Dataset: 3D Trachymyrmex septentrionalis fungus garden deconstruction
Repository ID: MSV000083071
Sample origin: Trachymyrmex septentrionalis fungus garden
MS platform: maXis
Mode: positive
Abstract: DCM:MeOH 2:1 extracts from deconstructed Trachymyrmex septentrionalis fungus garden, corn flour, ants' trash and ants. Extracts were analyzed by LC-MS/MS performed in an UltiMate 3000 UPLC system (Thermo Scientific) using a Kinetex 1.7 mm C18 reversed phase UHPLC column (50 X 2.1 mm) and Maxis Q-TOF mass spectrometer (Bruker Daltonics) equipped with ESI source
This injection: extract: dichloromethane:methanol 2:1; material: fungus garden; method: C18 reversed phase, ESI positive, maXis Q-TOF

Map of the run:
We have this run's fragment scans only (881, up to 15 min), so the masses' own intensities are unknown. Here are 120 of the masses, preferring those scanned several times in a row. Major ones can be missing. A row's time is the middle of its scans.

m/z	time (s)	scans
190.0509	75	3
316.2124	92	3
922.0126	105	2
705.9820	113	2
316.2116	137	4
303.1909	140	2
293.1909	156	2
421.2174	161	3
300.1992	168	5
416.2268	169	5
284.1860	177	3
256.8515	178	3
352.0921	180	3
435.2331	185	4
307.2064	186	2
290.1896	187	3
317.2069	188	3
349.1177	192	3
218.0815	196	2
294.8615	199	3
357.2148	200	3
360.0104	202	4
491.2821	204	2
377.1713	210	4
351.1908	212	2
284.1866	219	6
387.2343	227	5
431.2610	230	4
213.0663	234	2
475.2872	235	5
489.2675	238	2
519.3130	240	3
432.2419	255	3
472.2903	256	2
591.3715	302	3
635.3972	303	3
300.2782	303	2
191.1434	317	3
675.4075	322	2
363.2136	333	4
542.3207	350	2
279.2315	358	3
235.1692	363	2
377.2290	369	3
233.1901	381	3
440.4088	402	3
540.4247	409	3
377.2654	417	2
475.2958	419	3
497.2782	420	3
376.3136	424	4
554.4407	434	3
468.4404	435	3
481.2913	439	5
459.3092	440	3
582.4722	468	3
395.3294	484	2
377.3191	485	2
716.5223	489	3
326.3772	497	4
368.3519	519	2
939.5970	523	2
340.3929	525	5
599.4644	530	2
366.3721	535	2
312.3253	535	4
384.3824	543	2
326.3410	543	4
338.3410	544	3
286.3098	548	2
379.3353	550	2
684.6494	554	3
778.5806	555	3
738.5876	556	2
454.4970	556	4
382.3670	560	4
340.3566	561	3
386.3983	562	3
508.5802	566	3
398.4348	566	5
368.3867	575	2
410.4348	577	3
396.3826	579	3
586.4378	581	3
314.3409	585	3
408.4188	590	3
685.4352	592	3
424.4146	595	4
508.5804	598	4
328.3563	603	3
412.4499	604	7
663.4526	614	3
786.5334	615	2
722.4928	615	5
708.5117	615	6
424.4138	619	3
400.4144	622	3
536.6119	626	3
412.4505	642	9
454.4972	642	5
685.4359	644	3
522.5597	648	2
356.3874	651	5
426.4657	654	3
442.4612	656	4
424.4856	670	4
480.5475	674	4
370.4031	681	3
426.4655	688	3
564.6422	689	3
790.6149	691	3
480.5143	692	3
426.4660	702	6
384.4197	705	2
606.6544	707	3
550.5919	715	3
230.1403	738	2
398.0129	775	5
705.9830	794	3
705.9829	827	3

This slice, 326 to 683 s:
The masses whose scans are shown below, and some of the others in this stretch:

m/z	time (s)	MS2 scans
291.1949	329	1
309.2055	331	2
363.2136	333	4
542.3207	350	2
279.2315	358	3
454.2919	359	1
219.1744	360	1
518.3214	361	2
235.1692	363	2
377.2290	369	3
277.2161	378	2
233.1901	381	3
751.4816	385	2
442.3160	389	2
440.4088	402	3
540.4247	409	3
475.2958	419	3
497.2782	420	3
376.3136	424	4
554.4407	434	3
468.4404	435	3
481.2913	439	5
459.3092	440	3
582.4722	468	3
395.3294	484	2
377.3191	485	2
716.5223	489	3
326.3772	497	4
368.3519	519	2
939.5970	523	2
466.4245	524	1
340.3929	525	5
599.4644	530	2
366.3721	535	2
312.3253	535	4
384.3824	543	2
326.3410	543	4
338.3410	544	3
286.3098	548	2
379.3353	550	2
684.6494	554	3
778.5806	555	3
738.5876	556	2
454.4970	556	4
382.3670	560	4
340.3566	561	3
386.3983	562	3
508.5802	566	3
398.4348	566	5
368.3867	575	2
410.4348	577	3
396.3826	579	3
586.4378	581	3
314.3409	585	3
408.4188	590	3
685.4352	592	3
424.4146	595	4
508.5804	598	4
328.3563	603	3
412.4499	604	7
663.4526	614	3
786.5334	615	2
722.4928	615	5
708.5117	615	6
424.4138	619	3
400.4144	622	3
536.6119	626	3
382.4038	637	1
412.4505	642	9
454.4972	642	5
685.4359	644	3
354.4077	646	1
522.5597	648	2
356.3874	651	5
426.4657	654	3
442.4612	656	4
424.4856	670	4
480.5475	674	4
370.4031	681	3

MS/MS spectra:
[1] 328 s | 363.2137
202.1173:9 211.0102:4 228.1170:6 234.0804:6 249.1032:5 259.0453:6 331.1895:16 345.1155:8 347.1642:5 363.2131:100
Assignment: Ion formula probably C19H32NaO5+. A better scan would help confirm this.

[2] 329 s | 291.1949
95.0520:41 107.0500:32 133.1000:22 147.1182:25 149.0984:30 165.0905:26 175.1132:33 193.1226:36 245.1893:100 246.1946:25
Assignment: The ion is C18H27O3+.
Peak assignments:
  245.1893 C17H25O+ (loss of CH2O2)
  193.1226 C12H17O2+ (loss of C6H10O)
  175.1132 C12H15O+
  165.0905 C10H13O2+
  147.1182 C11H15+
  107.0500 C7H7O+

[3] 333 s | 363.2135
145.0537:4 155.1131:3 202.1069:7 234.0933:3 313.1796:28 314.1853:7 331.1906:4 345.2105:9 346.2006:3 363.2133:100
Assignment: Ion formula probably C19H32NaO5+.

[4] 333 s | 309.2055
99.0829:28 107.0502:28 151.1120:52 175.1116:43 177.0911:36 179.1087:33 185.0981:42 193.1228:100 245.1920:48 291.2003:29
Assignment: The ion is C18H29O4+.
Peak assignments:
  245.1920 C17H25O+ (loss of CH2O2 + H2O)
  193.1228 C12H17O2+
  177.0911 C11H13O2+
  175.1116 C12H15O+
  151.1120 C10H15O+
  107.0502 C7H7O+

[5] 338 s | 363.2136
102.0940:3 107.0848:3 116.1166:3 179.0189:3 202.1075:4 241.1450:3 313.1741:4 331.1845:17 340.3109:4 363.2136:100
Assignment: Ion formula probably C19H32NaO5+. A better scan would help confirm this.

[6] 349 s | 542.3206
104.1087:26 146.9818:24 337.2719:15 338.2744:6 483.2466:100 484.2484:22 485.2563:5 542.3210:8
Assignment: Ion C26H50NNaO7P+, likely [M+Na]+ of C26H50NO7P; structure open. Class: Glycerophospholipids.
Peak assignments:
  542.3210 C26H50NNaO7P+ (precursor)
  483.2466 C23H41NaO7P+ (loss of C3H9N)
  337.2719 C19H38NaO3+
  146.9818 C2H5NaO4P+

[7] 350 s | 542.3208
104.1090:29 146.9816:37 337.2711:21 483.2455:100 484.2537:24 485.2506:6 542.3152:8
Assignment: Ion formula probably C26H50NNaO7P+. A better scan would help confirm this.

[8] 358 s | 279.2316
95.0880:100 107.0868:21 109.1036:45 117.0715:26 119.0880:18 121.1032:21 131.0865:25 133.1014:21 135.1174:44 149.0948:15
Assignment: The ion is C18H31O2+. A better scan would help confirm this. Much of the strong signal is not assigned to this ion.

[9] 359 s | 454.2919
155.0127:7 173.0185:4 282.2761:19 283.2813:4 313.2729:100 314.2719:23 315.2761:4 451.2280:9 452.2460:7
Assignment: LPE 16:0, C21H44NO7P, [M+H]+; lysophosphatidylethanolamine by its class-specific fragments.
Peak assignments:
  314.2719 C18H36NO3+
  313.2729 C19H37O3+

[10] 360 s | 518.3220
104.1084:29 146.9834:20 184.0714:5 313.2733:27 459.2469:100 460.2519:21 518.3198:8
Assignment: Lipid LPC 16:0 (C24H50NO7P, [M+Na]+); chains and positions are not fixed.
Peak assignments:
  518.3198 C24H50NNaO7P+ (precursor)
  459.2469 C21H41NaO7P+ (loss of C3H9N)
  313.2733 C19H37O3+
  146.9834 C2H5NaO4P+
  104.1084 C5H14NO+

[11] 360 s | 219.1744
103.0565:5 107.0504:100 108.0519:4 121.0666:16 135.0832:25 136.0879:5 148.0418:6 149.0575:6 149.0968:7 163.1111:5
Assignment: Ion formula probably C15H23O+. This spectrum alone may not be enough to confirm it.
Peak assignments:
  149.0968 C10H13O+ (loss of C5H10)
  107.0504 C7H7O+

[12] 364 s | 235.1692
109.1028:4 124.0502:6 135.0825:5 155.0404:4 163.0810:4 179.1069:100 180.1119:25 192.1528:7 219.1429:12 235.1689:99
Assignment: Ion C15H23O2+, likely [M+H]+ of C15H22O2; structure open. A better scan would help confirm this.
Peak assignments:
  235.1689 C15H23O2+ (precursor)
  179.1069 C11H15O2+ (loss of C4H8)

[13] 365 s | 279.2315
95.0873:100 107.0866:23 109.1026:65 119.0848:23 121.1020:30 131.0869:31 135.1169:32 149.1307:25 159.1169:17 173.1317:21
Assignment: The ion is C18H31O2+. A better scan would help confirm this.

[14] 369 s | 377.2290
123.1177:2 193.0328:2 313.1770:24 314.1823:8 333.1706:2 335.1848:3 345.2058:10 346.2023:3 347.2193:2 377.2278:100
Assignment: Losses from the precursor: CH4O to 345.2058, C3H6 to 335.1848. Fragments with one fitting formula: 123.1177 C9H15+. No formula scored well. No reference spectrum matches.

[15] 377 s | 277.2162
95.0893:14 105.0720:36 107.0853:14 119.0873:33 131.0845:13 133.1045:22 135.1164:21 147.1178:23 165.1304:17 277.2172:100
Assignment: The ion is C18H29O2+. A better scan would help confirm this. Much of the strong signal is not assigned to this ion.

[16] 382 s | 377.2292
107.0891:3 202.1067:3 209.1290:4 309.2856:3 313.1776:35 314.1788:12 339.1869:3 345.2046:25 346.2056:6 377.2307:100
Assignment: Ion formula probably C20H34NaO5+.
Peak assignments:
  377.2307 C20H34NaO5+ (precursor)
  345.2046 C19H30NaO4+ (loss of CH4O)
Possible structures for C20H34O5 [M+Na]+ (probability):
  CC=CCCCCCCCCCC1(OC)C=CC(CC(=O)OC)OO1: 16%
  alprostadil, CCCCCC(O)C=CC1C(O)CC(=O)C1CCCCCCC(=O)O: 3%
  not listed: 81%

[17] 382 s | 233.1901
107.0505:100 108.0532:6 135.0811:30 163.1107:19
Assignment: Ion formula probably C16H25O+. This spectrum alone may not be enough to confirm it.
Peak assignments:
  135.0811 C9H11O+ (loss of C7H14)
  107.0505 C7H7O+

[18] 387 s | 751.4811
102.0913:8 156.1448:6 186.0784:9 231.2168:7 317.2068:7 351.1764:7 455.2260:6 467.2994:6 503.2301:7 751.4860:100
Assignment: Ion formula probably C36H72NaO14+. A better scan would help confirm this.

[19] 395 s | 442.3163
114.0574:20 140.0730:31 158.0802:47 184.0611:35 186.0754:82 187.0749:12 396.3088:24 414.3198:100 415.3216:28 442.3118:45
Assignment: Ion formula probably C24H44NO6+. A better scan would help confirm this.

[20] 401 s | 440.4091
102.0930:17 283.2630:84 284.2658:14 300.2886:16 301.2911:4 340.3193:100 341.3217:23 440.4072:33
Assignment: The ion is C27H54NO3+. A better scan would help confirm this.

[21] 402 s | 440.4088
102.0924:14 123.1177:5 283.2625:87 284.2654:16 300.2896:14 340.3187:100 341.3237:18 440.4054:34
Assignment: Ion C27H54NO3+, likely [M+H]+ of C27H53NO3; structure open.

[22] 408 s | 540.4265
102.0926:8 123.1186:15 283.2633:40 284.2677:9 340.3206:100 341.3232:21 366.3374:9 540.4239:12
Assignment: Ion C31H58NO6+, likely [M+H]+ of C31H57NO6; structure open. Class: Fatty Acyls.
Peak assignments:
  540.4239 C31H58NO6+ (precursor)
  366.3374 C23H44NO2+
  340.3206 C21H42NO2+
  283.2633 C18H35O2+
  102.0926 C5H12NO+
Possible structures for C31H57NO6 [M+H]+ (probability):
  CCCCCCCCCCCCCCCC(=O)OCCN1C(C)(C)CC(OC(=O)CCC(=O)O)CC1(C)C (in silico): 23%
  not listed: 77%

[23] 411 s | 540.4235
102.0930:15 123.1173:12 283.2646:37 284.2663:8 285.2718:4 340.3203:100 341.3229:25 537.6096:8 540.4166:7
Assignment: Ion C31H58NO6+, likely [M+H]+ of C31H57NO6; structure open. Class: Fatty Acyls.
Peak assignments:
  340.3203 C21H42NO2+
  283.2646 C18H35O2+
  123.1173 C9H15+
Possible structures for C31H57NO6 [M+H]+ (probability):
  CCCCCCCCCCCCCCCC(=O)OCCN1C(C)(C)CC(OC(=O)CCC(=O)O)CC1(C)C (in silico): 23%
  not listed: 77%

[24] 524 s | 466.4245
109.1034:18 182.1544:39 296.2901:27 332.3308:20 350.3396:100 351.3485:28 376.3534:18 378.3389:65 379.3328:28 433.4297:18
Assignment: Ion formula probably C29H56NO3+.

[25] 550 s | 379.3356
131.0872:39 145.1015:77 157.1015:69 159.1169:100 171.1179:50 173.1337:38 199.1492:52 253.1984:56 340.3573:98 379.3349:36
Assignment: The ion is C28H43+. Class: Steroids and steroid derivatives.
Peak assignments:
  379.3349 C28H43+ (precursor)
  199.1492 C15H19+
  173.1337 C13H17+
  171.1179 C13H15+
  159.1169 C12H15+
  157.1015 C12H13+
  145.1015 C11H13+

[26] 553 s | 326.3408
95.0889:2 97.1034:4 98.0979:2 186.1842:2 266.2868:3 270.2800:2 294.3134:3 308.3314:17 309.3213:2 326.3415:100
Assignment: The ion is C21H44NO+.
Peak assignments:
  326.3415 C21H44NO+ (precursor)
  308.3314 C21H42N+ (loss of H2O)
  270.2800 C17H36NO+ (loss of C4H8)
  266.2868 C18H36N+ (loss of C3H8O)

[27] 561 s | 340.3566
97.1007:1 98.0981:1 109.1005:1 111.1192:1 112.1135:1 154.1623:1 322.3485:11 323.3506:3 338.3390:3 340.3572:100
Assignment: Ion C22H46NO+, likely [M+H]+ of C22H45NO; structure open.
Peak assignments:
  340.3572 C22H46NO+ (precursor)
  322.3485 C22H44N+ (loss of H2O)
  112.1135 C7H14N+
  109.1005 C8H13+
  97.1007 C7H13+
Possible structures for C22H45NO [M+H]+ (probability):
  2-[[(Z)-icos-11-enyl]amino]ethanol, CCCCCCCCC=CCCCCCCCCCCNCCO: 28%
  3-(nonadec-1-enylamino)propan-1-ol, CCCCCCCCCCCCCCCCCC=CNCCCO: 6%
  CCCCCCCCCCCCCCCCC1CCC(O)C(C)N1 (in silico): 3%
  not listed: 63%

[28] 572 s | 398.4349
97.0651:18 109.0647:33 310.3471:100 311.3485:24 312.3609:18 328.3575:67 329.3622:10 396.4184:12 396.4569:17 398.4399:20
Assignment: The ion is C26H56NO+.
Peak assignments:
  398.4399 C26H56NO+ (precursor)
  328.3575 C21H46NO+ (loss of C5H10)
  310.3471 C21H44N+ (loss of C5H12O)

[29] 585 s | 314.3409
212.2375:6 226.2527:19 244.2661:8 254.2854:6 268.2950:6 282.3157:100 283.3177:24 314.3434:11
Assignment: Ion C20H44NO+, likely [M+H]+ of C20H43NO; structure open.
Peak assignments:
  314.3434 C20H44NO+ (precursor)
  282.3157 C19H40N+ (loss of CH4O)
  254.2854 C17H36N+ (loss of C3H8O)
  226.2527 C15H32N+ (loss of C5H12O)
  212.2375 C14H30N+

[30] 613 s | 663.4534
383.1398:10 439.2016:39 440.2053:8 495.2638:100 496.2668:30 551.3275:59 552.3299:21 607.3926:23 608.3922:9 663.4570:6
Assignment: C42H63O4P, seen as [M+H]+. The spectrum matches Tris(2,4-di-tert-butylphenyl)phosphate, CC(C)(C)c1cc(C(C)(C)C)ccc1OP(=O)(Oc1ccc(C(C)(C)C)cc1C(C)(C)C)Oc1ccc(C(C)(C)C)cc1C(C)(C)C (MSI level 2). Compound class: Organic phosphoric acids and derivatives.
Peak assignments:
  663.4570 C42H64O4P+ (precursor)
  607.3926 C38H56O4P+ (loss of C4H8)
  551.3275 C34H48O4P+
  383.1398 C22H24O4P+

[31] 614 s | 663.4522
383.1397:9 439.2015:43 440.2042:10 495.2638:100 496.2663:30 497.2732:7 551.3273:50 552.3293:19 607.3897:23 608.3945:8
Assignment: Level 2: Tris(2,4-di-tert-butylphenyl)phosphate | C42H63O4P | [M+H]+ | CC(C)(C)c1ccc(OP(=O)(Oc2ccc(C(C)(C)C)cc2C(C)(C)C)Oc2ccc(C(C)(C)C)cc2C(C)(C)C)c(C(C)(C)C)c1.
Peak assignments:
  607.3897 C38H56O4P+ (loss of C4H8)
  551.3273 C34H48O4P+
  383.1397 C22H24O4P+

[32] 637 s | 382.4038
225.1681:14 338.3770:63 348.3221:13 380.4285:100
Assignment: Ion formula probably C25H52NO+.

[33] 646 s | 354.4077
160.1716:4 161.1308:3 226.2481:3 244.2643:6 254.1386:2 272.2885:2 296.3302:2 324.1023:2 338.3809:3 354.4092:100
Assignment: Ion formula probably C24H52N+.

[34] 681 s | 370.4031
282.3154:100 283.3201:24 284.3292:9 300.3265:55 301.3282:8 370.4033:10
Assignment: The ion is C24H52NO+. Class: Organonitrogen compounds.
Peak assignments:
  370.4033 C24H52NO+ (precursor)
  300.3265 C19H42NO+ (loss of C5H10)
  282.3154 C19H40N+ (loss of C5H12O)

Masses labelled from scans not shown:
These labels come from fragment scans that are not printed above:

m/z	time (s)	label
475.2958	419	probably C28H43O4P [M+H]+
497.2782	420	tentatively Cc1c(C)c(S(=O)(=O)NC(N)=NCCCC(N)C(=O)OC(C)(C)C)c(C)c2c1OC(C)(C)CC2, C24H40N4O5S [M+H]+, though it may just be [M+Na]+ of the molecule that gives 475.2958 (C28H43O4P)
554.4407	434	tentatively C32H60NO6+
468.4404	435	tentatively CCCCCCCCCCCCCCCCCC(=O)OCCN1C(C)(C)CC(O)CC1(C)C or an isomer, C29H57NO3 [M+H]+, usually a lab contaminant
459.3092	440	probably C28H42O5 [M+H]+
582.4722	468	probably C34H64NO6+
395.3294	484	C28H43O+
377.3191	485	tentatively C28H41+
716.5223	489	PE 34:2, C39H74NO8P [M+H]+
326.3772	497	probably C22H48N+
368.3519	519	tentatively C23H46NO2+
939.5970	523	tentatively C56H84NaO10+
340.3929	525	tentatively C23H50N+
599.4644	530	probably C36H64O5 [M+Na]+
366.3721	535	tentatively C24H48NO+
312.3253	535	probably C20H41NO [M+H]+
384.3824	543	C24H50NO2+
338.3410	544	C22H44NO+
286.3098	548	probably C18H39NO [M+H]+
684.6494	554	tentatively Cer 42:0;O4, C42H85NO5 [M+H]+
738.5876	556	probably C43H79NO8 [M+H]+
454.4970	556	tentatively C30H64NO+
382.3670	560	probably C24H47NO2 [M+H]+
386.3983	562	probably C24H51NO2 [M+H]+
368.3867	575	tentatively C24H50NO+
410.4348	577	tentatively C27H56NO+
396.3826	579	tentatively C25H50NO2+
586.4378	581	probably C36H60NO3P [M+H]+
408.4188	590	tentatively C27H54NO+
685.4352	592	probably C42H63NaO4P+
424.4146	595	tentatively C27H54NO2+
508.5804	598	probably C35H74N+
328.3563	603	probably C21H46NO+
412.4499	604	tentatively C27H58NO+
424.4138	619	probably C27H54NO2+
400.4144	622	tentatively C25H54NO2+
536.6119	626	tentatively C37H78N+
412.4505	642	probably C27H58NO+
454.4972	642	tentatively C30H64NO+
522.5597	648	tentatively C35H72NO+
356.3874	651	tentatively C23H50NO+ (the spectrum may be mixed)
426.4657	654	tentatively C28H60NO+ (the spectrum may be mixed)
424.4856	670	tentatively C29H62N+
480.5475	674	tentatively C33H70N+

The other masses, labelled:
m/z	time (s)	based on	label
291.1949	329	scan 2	C18H27O3+
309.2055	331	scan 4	C18H29O4+
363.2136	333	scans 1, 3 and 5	tentatively C19H32NaO5+
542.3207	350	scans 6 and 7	probably C26H50NO7P [M+Na]+
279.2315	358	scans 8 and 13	probably C18H31O2+ (the spectrum may be mixed)
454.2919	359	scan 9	LPE 16:0, C21H44NO7P [M+H]+
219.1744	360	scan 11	tentatively C15H23O+
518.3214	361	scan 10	LPC 16:0, C24H50NO7P [M+Na]+
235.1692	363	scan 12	probably C15H22O2 [M+H]+
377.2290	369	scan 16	tentatively C20H34NaO5+
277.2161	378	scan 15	probably C18H29O2+ (the spectrum may be mixed)
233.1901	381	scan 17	tentatively C16H25O+
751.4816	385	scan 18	tentatively C36H72NaO14+
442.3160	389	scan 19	tentatively C24H44NO6+
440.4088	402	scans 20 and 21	probably C27H53NO3 [M+H]+
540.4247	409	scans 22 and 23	probably C31H57NO6 [M+H]+
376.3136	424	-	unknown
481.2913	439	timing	probably [M+Na]+ of the molecule that gives 459.3092 (C28H42O5)
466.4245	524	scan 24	tentatively C29H56NO3+
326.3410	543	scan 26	C21H44NO+
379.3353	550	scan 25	C28H43+
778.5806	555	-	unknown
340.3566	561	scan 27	probably C22H45NO [M+H]+
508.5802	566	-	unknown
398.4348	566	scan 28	C26H56NO+
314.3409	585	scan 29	probably C20H43NO [M+H]+
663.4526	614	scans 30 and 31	putatively Tris(2,4-di-tert-butylphenyl)phosphate, C42H63O4P [M+H]+, usually a lab contaminant
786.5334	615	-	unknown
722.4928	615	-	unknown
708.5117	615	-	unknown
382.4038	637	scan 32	tentatively C25H52NO+
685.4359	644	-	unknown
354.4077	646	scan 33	tentatively C24H52N+
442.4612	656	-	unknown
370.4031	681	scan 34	C24H52NO+

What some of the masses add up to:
- At 440 s, 2 masses probably come from one molecule, C28H42O5: 459.3092 [M+H]+ and 481.2913 [M+Na]+.